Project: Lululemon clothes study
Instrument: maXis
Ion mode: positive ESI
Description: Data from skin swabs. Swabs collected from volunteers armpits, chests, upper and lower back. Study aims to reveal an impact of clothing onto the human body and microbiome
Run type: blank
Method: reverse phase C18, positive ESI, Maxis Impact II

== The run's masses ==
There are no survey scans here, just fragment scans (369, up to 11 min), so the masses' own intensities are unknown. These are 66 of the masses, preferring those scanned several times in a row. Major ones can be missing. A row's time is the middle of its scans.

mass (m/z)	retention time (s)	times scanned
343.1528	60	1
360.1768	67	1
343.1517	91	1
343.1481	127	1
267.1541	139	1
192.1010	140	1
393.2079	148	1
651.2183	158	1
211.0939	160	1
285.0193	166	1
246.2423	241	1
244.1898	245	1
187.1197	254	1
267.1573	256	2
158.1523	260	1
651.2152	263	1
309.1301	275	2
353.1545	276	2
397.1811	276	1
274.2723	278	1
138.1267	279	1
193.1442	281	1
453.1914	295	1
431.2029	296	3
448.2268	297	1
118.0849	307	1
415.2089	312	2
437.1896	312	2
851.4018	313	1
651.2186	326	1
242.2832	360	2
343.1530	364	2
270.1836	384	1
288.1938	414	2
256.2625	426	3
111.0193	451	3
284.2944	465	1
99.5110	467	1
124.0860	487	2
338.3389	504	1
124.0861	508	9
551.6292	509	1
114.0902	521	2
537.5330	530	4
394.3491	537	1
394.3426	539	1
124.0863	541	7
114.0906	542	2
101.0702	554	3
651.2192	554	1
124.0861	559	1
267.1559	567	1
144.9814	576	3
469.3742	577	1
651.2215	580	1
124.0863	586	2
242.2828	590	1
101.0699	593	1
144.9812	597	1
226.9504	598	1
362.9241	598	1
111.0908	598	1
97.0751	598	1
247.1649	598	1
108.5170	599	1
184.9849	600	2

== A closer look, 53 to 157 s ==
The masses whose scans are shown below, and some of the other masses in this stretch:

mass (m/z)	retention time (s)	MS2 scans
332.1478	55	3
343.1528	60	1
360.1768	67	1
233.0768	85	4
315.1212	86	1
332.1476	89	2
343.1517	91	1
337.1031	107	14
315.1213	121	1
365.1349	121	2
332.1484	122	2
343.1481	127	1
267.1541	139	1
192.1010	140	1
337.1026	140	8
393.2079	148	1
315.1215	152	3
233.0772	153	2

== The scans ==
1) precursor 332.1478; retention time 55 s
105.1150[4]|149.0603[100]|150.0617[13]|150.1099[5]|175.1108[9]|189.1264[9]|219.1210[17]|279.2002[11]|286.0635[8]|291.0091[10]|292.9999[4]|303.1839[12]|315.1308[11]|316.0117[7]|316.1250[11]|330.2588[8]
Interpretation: Likely Diethylene glycol dibenzoate, O=C(OCCOCCOC(=O)c1ccccc1)c1ccccc1 (C18H18O5, [M+NH4]+). This scan alone may not settle the call. (p = 0.73).
Assigned peaks:
- 149.0603: C9H9O2+ (piece *CCOC(=O)c1ccccc1)
- 175.1108: C12H15O+
- 189.1264: C13H17O+
Candidates for C18H18O5 [M+NH4]+, with the chance of each:
- 0.73 Diethylene glycol dibenzoate, O=C(OCCOCCOC(=O)c1ccccc1)c1ccccc1
- 0.27 something else

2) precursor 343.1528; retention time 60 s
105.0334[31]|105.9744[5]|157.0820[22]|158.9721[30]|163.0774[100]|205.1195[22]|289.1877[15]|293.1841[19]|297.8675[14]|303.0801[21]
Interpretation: Likely Di(propylene glycol) dibenzoate, CC(COCC(C)OC(=O)c1ccccc1)OC(=O)c1ccccc1 (C20H22O5, [M+H]+). Much of the strong signal is not assigned to this ion.

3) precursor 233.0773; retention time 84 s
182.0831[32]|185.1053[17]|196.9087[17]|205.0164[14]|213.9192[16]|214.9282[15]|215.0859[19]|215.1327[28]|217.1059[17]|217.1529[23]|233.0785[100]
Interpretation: Ion formula probably C11H14NaO4+. This scan alone may not settle the call. Much of the strong signal is not assigned to this ion.

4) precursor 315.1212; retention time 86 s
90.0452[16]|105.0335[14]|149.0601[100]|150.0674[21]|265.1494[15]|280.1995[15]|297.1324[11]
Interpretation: Likely Diethylene glycol dibenzoate, O=C(OCCOCCOC(=O)c1ccccc1)c1ccccc1 (C18H18O5, [M+H]+). (p = 0.81).
Assigned peaks:
- 105.0335: C7H5O+ benzoyl
- 149.0601: C9H9O2+ (piece *CCOC(=O)c1ccccc1)
Candidates for C18H18O5 [M+H]+, with the chance of each:
- 0.81 Diethylene glycol dibenzoate, O=C(OCCOCCOC(=O)c1ccccc1)c1ccccc1
- 0.19 something else

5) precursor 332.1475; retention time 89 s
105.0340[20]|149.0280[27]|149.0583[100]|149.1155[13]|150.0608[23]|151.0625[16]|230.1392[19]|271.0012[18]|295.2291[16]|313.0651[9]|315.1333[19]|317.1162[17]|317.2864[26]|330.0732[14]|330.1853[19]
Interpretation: Ion formula C18H22NO5+; adduct and structure open. This scan alone may not settle the call.

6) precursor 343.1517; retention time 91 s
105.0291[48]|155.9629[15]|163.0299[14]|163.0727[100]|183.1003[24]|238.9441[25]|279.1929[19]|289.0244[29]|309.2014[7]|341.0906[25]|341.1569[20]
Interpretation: Ion formula probably C20H23O5+. Much of the strong signal is not assigned to this ion.

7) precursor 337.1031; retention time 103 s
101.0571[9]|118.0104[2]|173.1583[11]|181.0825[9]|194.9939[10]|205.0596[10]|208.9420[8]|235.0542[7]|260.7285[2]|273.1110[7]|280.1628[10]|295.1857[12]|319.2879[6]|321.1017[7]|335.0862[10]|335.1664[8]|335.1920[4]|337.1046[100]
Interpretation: Ion formula probably C18H18NaO5+. Another ion of the same compound would help confirm this.

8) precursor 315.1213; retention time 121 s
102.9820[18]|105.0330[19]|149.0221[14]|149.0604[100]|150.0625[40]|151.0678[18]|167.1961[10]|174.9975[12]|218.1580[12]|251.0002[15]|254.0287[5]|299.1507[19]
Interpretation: Ion formula C18H19O5+; adduct and structure open. This scan alone may not settle the call.

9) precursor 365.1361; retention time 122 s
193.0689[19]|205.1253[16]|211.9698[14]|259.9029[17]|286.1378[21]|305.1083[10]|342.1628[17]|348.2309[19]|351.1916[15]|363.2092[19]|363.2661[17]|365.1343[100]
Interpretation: Ion formula probably C20H22NaO5+. Another ion of the same compound would help confirm this.

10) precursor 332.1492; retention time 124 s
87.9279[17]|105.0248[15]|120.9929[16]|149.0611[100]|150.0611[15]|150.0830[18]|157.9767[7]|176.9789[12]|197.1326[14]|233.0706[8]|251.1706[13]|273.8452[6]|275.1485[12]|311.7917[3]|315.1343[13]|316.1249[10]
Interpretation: Ion formula probably C18H22NO5+. This scan alone may not settle the call. (p = 0.78).
Assigned peaks:
- 149.0611: C9H9O2+
- 197.1326: C15H17+

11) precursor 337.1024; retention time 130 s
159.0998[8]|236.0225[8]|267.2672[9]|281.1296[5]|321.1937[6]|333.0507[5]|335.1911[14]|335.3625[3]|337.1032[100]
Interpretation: Ion formula probably C18H18NaO5+. Another ion of the same compound would help confirm this.

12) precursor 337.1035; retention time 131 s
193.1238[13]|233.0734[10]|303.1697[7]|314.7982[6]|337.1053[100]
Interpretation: Ion formula probably C18H18NaO5+. Another ion of the same compound would help confirm this.

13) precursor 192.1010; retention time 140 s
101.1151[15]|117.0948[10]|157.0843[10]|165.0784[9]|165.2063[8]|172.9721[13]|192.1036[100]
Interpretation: Ion formula probably C11H14NO2+. This scan alone may not settle the call.

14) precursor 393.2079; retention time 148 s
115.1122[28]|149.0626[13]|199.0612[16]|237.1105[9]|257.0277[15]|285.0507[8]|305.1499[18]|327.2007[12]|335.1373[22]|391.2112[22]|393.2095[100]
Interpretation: Ion formula C16H34NaO9+; adduct and structure open. Another ion of the same compound would help confirm this.

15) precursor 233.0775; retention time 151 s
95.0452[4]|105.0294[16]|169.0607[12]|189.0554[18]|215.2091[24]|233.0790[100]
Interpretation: Ion formula probably C11H14NaO4+. Another ion of the same compound would help confirm this.

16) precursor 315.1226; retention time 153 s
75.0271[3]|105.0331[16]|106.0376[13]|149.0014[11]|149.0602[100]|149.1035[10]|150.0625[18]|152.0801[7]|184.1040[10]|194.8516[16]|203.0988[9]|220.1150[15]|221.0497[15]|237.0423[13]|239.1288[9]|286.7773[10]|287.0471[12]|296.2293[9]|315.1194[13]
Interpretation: Tentatively Diethylene glycol dibenzoate, O=C(OCCOCCOC(=O)c1ccccc1)c1ccccc1 (C18H18O5, [M+H]+). (p = 0.70).
Assigned peaks:
- 105.0331: C7H5O+
- 149.0602: C9H9O2+
- 315.1194: C18H19O5+ precursor
Candidates for C18H18O5 [M+H]+, with the chance of each:
- 0.70 Diethylene glycol dibenzoate, O=C(OCCOCCOC(=O)c1ccccc1)c1ccccc1
- 0.30 something else

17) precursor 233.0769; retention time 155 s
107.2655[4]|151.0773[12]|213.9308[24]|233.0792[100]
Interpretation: Ion formula probably C11H14NaO4+. Another ion of the same compound would help confirm this.

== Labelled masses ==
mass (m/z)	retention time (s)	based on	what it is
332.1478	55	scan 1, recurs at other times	likely Diethylene glycol dibenzoate, C18H18O5 [M+NH4]+, usually a lab contaminant (perhaps background, or a peak's tail)
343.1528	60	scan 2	likely Di(propylene glycol) dibenzoate, C20H22O5 [M+H]+ (the spectrum may be mixed), usually a lab contaminant
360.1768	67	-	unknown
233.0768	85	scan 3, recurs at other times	tentatively C11H14NaO4+ (the spectrum may be mixed) (perhaps background, or a peak's tail)
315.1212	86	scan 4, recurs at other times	likely Diethylene glycol dibenzoate, C18H18O5 [M+H]+, usually a lab contaminant (perhaps background, or a peak's tail)
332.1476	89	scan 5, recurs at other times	probably C18H22NO5+ (perhaps background, or a peak's tail)
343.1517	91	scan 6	tentatively C20H23O5+ (the spectrum may be mixed)
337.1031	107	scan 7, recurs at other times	tentatively C18H18NaO5+ (perhaps background, or a peak's tail)
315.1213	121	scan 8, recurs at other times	probably C18H19O5+ (perhaps background, or a peak's tail)
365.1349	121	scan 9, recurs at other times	tentatively C20H22NaO5+ (perhaps background, or a peak's tail)
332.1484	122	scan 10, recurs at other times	tentatively C18H22NO5+ (perhaps background, or a peak's tail)
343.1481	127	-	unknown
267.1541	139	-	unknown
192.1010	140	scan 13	tentatively C11H14NO2+
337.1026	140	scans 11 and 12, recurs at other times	tentatively C18H18NaO5+ (perhaps background, or a peak's tail)
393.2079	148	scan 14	probably C16H34NaO9+
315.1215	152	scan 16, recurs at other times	tentatively Diethylene glycol dibenzoate, C18H18O5 [M+H]+, usually a lab contaminant (perhaps background, or a peak's tail)
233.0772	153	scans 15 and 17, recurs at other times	tentatively C11H14NaO4+ (perhaps background, or a peak's tail)